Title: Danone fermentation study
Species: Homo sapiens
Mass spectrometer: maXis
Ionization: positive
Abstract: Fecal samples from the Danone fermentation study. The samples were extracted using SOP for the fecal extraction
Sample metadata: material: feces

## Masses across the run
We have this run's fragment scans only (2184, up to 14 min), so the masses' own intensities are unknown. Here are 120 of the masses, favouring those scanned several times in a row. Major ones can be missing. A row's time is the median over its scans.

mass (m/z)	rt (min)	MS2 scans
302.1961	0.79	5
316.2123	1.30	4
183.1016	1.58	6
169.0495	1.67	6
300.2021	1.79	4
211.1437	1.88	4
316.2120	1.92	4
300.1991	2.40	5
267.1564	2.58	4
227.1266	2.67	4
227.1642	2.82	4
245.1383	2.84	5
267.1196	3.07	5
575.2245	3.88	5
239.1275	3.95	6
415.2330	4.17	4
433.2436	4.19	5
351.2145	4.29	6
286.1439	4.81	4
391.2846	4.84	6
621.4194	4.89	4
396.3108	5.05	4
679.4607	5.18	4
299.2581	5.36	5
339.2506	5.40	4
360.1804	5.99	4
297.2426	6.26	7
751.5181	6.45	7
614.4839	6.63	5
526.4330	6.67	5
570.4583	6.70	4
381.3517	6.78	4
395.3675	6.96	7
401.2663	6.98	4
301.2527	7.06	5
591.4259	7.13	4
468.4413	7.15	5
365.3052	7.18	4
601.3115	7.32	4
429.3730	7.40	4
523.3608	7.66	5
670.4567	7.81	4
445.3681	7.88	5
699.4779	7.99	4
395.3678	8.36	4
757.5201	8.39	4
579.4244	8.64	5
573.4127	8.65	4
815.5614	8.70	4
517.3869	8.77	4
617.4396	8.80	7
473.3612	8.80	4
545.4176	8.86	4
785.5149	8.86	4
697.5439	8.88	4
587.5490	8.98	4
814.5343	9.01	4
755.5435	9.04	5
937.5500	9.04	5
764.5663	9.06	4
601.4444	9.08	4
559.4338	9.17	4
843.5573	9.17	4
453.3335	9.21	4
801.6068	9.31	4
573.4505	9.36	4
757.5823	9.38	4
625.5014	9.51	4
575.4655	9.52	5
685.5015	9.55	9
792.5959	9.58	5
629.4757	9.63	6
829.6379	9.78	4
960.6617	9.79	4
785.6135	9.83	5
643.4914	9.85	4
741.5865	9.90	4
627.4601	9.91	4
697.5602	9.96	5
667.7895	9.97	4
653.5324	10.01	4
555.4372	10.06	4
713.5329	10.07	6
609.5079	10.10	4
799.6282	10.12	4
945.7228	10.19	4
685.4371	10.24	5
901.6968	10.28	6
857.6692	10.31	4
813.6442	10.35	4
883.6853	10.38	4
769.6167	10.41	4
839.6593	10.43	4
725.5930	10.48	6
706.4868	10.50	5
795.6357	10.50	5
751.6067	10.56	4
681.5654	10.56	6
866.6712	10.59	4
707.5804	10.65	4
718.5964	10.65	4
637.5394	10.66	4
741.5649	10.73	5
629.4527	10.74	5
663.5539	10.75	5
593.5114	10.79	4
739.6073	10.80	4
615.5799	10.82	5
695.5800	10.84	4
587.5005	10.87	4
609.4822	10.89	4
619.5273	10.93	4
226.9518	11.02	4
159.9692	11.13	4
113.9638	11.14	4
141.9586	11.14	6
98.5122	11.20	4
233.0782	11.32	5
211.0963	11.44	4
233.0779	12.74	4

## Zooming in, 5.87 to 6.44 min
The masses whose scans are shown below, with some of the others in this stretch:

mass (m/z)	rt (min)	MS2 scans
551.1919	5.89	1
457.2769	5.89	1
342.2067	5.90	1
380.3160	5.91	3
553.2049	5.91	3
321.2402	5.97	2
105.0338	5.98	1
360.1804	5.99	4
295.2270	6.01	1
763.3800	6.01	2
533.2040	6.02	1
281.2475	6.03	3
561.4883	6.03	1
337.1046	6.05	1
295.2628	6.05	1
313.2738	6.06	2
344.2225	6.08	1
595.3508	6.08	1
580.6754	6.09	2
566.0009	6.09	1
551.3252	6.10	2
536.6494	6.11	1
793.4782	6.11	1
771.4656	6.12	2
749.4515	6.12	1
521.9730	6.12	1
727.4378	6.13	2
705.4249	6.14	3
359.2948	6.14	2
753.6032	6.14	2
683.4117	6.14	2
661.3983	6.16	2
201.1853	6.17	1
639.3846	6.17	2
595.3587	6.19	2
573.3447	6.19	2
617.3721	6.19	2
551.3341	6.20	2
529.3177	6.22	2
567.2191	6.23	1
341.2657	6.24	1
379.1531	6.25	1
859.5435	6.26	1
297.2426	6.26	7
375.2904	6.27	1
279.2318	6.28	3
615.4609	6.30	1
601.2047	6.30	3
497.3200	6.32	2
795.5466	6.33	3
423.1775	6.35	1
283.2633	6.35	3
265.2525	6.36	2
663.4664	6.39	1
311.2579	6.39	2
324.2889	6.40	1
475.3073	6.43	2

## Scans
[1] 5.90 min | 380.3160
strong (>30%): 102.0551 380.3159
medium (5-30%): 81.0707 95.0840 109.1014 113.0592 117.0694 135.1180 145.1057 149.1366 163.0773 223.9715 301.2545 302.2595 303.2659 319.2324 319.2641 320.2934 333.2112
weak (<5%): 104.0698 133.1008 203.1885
Composition C23H42NO3+; not identified further.
Peaks: 380.3159: C23H42NO3+ precursor; 319.2641: C21H35O2+; 133.1008: C10H13+; 117.0694: C9H9+; 113.0592: C6H9O2+; 109.1014: C8H13+; 104.0698: C4H10NO2+; 102.0551: C4H8NO2+; 81.0707: C6H9+

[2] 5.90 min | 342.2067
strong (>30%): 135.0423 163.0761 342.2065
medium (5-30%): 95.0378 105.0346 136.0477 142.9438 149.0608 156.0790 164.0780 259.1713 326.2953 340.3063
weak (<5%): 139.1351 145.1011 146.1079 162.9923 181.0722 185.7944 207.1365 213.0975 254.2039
Tentative composition C21H28NO3+.
Peaks: 342.2065: C21H28NO3+ precursor; 163.0761: C10H11O2+; 149.0608: C9H9O2+; 145.1011: C11H13+; 105.0346: C7H5O+

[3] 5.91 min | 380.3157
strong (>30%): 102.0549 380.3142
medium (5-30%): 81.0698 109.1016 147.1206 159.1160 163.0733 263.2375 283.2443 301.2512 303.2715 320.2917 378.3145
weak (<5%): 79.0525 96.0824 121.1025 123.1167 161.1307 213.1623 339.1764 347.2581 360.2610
Likely formula C23H41NO3 ([M+H]+, ion C23H42NO3+).
Peaks: 380.3142: C23H42NO3+ precursor; 263.2375: C18H31O+; 123.1167: C9H15+; 109.1016: C8H13+; 102.0549: C4H8NO2+; 81.0698: C6H9+

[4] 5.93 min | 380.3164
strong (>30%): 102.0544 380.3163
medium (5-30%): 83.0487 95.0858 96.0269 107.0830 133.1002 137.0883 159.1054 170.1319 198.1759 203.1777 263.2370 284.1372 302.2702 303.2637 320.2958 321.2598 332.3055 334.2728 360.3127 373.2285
Composition C23H42NO3+; not identified further.
Peaks: 380.3163: C23H42NO3+ precursor; 320.2958: C21H38NO+; 302.2702: C17H36NO3+; 263.2370: C18H31O+; 102.0544: C4H8NO2+; 95.0858: C7H11+; 83.0487: C5H7O+

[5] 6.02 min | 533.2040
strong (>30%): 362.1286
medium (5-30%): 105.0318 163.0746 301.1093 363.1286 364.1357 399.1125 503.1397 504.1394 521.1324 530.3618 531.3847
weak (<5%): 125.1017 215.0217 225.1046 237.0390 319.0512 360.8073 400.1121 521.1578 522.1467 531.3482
Formula C26H25FN8O4 ([M+H]+), rings plus double bonds: 18. No structure assigned.
Peaks: 399.1125: C20H12FN8O+; 105.0318: C5H3N3+•

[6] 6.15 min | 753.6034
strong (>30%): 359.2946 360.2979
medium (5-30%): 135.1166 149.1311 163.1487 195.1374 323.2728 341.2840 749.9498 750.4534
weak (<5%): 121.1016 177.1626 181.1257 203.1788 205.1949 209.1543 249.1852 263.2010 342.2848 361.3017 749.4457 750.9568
Composition C48H81O6+; not identified further. Class: Steroids and steroid derivatives.
Peaks: 359.2946: C24H39O2+; 341.2840: C24H37O+; 323.2728: C24H35+; 263.2010: C17H27O2+; 249.1852: C16H25O2+; 195.1374: C12H19O2+; 163.1487: C12H19+; 135.1166: C10H15+

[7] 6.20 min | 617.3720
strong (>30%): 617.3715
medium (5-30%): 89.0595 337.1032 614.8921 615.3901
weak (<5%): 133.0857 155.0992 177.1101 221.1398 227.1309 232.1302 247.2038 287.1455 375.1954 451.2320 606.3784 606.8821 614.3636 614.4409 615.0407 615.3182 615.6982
Low-mass fragments fit 133.0857 C6H13O3+, 89.0595 C4H9O2+. Often a marker: 133.0857 (polyethylene glycol unit), 89.0595 (polyethylene glycol unit); isomers are possible.

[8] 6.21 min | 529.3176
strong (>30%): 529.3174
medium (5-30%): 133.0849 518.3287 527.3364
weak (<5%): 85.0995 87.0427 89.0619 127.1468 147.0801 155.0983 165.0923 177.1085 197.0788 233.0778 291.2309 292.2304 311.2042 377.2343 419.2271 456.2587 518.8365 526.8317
Tentative composition C31H45O7+. This scan alone may not settle the call.

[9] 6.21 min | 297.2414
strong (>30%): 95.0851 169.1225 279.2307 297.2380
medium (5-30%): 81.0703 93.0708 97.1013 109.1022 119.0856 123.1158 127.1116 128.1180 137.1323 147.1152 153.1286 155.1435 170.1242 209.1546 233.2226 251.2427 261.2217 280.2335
Likely formula C18H32O3 ([M+H]+, ion C18H33O3+). This scan alone may not settle the call.
Peaks: 261.2217: C18H29O+; 209.1546: C13H21O2+; 169.1225: C10H17O2+; 155.1435: C10H19O+; 137.1323: C10H17+; 127.1116: C8H15O+; 119.0856: C9H11+; 109.1022: C8H13+; 97.1013: C7H13+; 95.0851: C7H11+; 93.0708: C7H9+; 81.0703: C6H9+

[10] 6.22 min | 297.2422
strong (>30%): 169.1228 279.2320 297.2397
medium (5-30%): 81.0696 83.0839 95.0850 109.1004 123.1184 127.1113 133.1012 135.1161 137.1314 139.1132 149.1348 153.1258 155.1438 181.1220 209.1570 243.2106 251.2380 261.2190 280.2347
Composition C18H33O3+; not identified further.
Peaks: 297.2397: C18H33O3+ precursor; 279.2320: C18H31O2+; 251.2380: C17H31O+; 243.2106: C18H27+; 181.1220: C11H17O2+; 169.1228: C10H17O2+; 155.1438: C10H19O+; 135.1161: C10H15+; 133.1012: C10H13+; 127.1113: C8H15O+; 109.1004: C8H13+; 95.0850: C7H11+; 81.0696: C6H9+

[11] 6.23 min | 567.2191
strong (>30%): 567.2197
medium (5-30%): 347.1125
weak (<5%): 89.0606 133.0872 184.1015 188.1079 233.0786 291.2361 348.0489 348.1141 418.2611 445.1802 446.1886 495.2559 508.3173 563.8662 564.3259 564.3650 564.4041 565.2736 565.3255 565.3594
Tentative composition C29H36NaO10+. This scan alone may not settle the call.

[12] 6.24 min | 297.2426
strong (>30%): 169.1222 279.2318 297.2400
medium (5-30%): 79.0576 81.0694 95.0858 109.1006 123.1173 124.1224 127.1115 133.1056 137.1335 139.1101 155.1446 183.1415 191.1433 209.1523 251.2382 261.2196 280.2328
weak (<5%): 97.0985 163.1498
Composition C18H33O3+; not identified further.
Peaks: 297.2400: C18H33O3+ precursor; 279.2318: C18H31O2+; 251.2382: C17H31O+; 169.1222: C10H17O2+; 137.1335: C10H17+; 127.1115: C8H15O+; 123.1173: C9H15+; 109.1006: C8H13+; 95.0858: C7H11+; 81.0694: C6H9+

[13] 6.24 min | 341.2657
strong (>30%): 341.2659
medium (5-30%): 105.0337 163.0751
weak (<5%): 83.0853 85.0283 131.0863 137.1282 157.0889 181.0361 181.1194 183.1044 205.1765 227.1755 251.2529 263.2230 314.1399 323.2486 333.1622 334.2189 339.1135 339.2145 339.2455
Low-mass fragments fit 85.0283 C4H5O2+, 83.0853 C6H11+.

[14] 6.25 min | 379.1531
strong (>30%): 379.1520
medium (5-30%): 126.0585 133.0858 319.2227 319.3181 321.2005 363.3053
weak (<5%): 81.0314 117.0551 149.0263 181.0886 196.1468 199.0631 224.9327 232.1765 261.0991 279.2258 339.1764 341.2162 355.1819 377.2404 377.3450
Low-mass fragments fit 133.0858 C6H13O3+, 117.0551 C5H9O3+. Often a marker: 133.0858 (polyethylene glycol unit); isomers are possible.

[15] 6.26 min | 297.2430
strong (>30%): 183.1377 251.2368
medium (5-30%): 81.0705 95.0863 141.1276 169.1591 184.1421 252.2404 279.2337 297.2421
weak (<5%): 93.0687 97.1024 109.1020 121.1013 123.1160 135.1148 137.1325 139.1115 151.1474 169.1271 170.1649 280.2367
Likely formula C18H32O3 ([M+H]+, ion C18H33O3+).
Peaks: 297.2421: C18H33O3+ precursor; 251.2368: C17H31O+; 183.1377: C11H19O2+; 169.1591: C11H21O+; 141.1276: C9H17O+; 109.1020: C8H13+; 95.0863: C7H11+; 81.0705: C6H9+

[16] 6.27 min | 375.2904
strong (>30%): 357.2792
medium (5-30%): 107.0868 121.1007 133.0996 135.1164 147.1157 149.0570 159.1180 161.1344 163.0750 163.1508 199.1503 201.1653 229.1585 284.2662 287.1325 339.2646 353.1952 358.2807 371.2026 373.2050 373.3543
Composition C24H39O3+; not identified further.

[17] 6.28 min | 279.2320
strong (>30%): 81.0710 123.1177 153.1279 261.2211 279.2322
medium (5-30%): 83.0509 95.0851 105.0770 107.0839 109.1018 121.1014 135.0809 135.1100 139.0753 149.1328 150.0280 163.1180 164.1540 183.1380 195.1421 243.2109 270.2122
Comes out with scan 9, and the two masses fit one molecule, C18H32O3, as [M+H]+ there and [M+H-H2O]+ here. That would make the ion C18H31O2+.
Peaks: 279.2322: C18H31O2+ precursor; 261.2211: C18H29O+; 243.2109: C18H27+; 183.1380: C11H19O2+; 153.1279: C10H17O+; 149.1328: C11H17+; 139.0753: C8H11O2+; 135.0809: C9H11O+; 123.1177: C9H15+; 121.1014: C9H13+; 109.1018: C8H13+; 95.0851: C7H11+; 81.0710: C6H9+

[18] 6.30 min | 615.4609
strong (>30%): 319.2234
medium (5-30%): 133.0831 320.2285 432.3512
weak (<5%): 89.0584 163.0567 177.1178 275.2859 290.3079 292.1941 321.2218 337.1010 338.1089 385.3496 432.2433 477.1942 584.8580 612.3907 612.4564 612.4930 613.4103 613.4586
Appears at about the same time as scan 9, and the two masses fit one molecule, C18H32O3, as [M+H]+ there and [2M+Na]+ here. That would make the ion C36H64NaO6+.

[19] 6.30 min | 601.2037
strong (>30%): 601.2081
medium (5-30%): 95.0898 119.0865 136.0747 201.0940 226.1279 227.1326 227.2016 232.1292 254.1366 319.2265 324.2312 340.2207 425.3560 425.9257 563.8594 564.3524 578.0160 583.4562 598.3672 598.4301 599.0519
Tentative composition C32H34NaO10+. This scan alone may not settle the call.

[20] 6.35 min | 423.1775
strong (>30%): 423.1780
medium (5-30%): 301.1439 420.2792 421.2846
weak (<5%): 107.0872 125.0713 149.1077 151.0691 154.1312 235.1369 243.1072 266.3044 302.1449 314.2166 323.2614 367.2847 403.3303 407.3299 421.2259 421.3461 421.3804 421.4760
Tentative composition C23H28NaO6+.

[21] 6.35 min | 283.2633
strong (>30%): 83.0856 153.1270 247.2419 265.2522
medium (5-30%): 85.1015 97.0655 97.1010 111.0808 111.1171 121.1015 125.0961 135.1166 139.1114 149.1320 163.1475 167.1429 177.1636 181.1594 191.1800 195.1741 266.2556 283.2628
Composition C18H35O2+; not identified further.
Peaks: 283.2628: C18H35O2+ precursor; 265.2522: C18H33O+; 247.2419: C18H31+; 195.1741: C13H23O+; 181.1594: C12H21O+; 167.1429: C11H19O+; 153.1270: C10H17O+; 149.1320: C11H17+; 139.1114: C9H15O+; 135.1166: C10H15+; 125.0961: C8H13O+; 121.1015: C9H13+; 111.1171: C8H15+; 111.0808: C7H11O+; 97.1010: C7H13+; 97.0655: C6H9O+; 85.1015: C6H13+; 83.0856: C6H11+

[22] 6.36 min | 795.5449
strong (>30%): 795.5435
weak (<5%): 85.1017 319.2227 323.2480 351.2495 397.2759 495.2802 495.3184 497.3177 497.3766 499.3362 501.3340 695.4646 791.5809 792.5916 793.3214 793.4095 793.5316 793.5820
Tentative composition C39H80NaO14+. Another ion of the same compound would help confirm this.

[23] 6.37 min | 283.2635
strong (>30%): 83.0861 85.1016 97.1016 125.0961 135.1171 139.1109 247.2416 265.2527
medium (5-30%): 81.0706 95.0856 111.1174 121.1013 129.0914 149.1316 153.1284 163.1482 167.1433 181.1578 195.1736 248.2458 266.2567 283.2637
Composition C18H35O2+; not identified further.
Peaks: 283.2637: C18H35O2+ precursor; 265.2527: C18H33O+; 247.2416: C18H31+; 195.1736: C13H23O+; 167.1433: C11H19O+; 153.1284: C10H17O+; 139.1109: C9H15O+; 135.1171: C10H15+; 129.0914: C7H13O2+; 125.0961: C8H13O+; 121.1013: C9H13+; 111.1174: C8H15+; 97.1016: C7H13+; 95.0856: C7H11+; 85.1016: C6H13+; 83.0861: C6H11+; 81.0706: C6H9+

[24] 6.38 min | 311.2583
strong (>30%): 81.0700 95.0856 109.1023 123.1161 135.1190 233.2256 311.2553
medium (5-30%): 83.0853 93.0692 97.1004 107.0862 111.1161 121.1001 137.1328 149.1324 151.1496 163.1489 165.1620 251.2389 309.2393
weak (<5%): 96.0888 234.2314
Composition C19H35O3+; not identified further. Class: Fatty Acyls.
Peaks: 311.2553: C19H35O3+ precursor; 233.2256: C17H29+; 163.1489: C12H19+; 149.1324: C11H17+; 137.1328: C10H17+; 123.1161: C9H15+; 111.1161: C8H15+; 107.0862: C8H11+; 97.1004: C7H13+; 95.0856: C7H11+; 93.0692: C7H9+; 83.0853: C6H11+; 81.0700: C6H9+

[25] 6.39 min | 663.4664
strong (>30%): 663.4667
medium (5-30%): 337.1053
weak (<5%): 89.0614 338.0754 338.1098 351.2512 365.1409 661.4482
Tentative composition C33H68NaO11+. Another ion of the same compound would help confirm this.

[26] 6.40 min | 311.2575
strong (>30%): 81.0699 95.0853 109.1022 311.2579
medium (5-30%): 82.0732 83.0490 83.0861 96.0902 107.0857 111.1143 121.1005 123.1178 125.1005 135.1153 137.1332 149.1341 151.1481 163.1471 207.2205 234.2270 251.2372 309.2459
Tentative composition C19H35O3+. This scan alone may not settle the call.
Peaks: 311.2579: C19H35O3+ precursor; 251.2372: C17H31O+; 151.1481: C11H19+; 137.1332: C10H17+; 123.1178: C9H15+; 121.1005: C9H13+; 109.1022: C8H13+; 107.0857: C8H11+; 95.0853: C7H11+; 83.0861: C6H11+; 83.0490: C5H7O+; 81.0699: C6H9+

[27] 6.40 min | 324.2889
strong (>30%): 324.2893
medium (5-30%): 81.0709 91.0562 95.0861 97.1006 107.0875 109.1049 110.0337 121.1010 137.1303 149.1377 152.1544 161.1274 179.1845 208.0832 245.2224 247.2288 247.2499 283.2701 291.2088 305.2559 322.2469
Tentative composition C20H38NO2+.

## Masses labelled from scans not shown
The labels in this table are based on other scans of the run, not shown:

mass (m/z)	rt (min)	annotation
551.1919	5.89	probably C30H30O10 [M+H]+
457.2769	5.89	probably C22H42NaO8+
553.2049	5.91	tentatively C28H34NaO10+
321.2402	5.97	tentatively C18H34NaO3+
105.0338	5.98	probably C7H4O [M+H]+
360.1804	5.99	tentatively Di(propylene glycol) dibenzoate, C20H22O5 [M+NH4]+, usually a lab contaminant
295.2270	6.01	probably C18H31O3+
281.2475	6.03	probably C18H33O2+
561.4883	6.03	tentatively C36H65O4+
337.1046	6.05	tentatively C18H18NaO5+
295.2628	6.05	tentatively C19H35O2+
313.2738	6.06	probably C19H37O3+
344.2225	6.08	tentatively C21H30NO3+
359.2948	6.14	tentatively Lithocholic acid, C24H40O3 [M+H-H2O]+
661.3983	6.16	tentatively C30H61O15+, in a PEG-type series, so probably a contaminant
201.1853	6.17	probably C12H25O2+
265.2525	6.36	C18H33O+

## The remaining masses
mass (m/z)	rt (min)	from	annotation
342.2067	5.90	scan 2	tentatively C21H28NO3+
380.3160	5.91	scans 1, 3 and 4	probably C23H41NO3 [M+H]+
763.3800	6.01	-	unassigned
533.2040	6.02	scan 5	probably C26H25FN8O4 [M+H]+
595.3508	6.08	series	likely an ethoxylated polymer, in a series with steps of C2H4O
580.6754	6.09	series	likely an ethoxylated polymer, in a series with steps of C2H4O
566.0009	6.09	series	likely an ethoxylated polymer, in a series with steps of C2H4O
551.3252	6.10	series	likely an ethoxylated polymer, in a series with steps of C2H4O
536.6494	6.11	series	likely an ethoxylated polymer, in a series with steps of C2H4O
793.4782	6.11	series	likely an ethoxylated polymer, in a series with steps of C2H4O
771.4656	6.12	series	likely an ethoxylated polymer, in a series with steps of C2H4O
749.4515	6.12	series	likely an ethoxylated polymer, in a series with steps of C2H4O
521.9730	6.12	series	likely an ethoxylated polymer, in a series with steps of C2H4O
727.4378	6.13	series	likely an ethoxylated polymer, in a series with steps of C2H4O
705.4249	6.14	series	likely an ethoxylated polymer, in a series with steps of C2H4O
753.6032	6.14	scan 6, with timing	probably [2M+H]+ of the molecule that gives 359.2948 (tentatively Lithocholic acid)
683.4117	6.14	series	likely an ethoxylated polymer, in a series with steps of C2H4O
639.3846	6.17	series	likely an ethoxylated polymer, in a series with steps of C2H4O
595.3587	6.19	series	likely an ethoxylated polymer, in a series with steps of C2H4O
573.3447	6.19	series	likely an ethoxylated polymer, in a series with steps of C2H4O
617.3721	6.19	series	likely an ethoxylated polymer, in a series with steps of C2H4O
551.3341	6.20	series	likely an ethoxylated polymer, in a series with steps of C2H4O
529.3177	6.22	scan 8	tentatively C31H45O7+, in a PEG-type series, so probably a contaminant
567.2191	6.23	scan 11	tentatively C29H36NaO10+
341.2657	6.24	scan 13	unassigned
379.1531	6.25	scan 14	unassigned
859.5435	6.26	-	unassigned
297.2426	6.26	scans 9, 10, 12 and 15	probably C18H32O3 [M+H]+
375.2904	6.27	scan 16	probably C24H39O3+
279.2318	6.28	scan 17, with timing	probably [M+H-H2O]+ of the molecule that gives 297.2426 (C18H32O3)
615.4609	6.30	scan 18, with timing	probably [2M+Na]+ of the molecule that gives 297.2426 (C18H32O3)
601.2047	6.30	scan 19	tentatively C32H34NaO10+
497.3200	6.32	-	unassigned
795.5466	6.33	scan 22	tentatively C39H80NaO14+
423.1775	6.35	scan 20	tentatively C23H28NaO6+
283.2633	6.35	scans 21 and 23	C18H35O2+
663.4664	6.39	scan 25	tentatively C33H68NaO11+
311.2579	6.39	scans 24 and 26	C19H35O3+
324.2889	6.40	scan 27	tentatively C20H38NO2+
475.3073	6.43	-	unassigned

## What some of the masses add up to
- At 6.14 min, 2 masses probably come from one molecule, tentatively Lithocholic acid (C24H40O3): 359.2948 [M+H-H2O]+ and 753.6032 [2M+H]+.
- At 6.26 min, 3 masses probably come from one molecule, C18H32O3: 297.2426 [M+H]+, 279.2318 [M+H-H2O]+ and 615.4609 [2M+Na]+.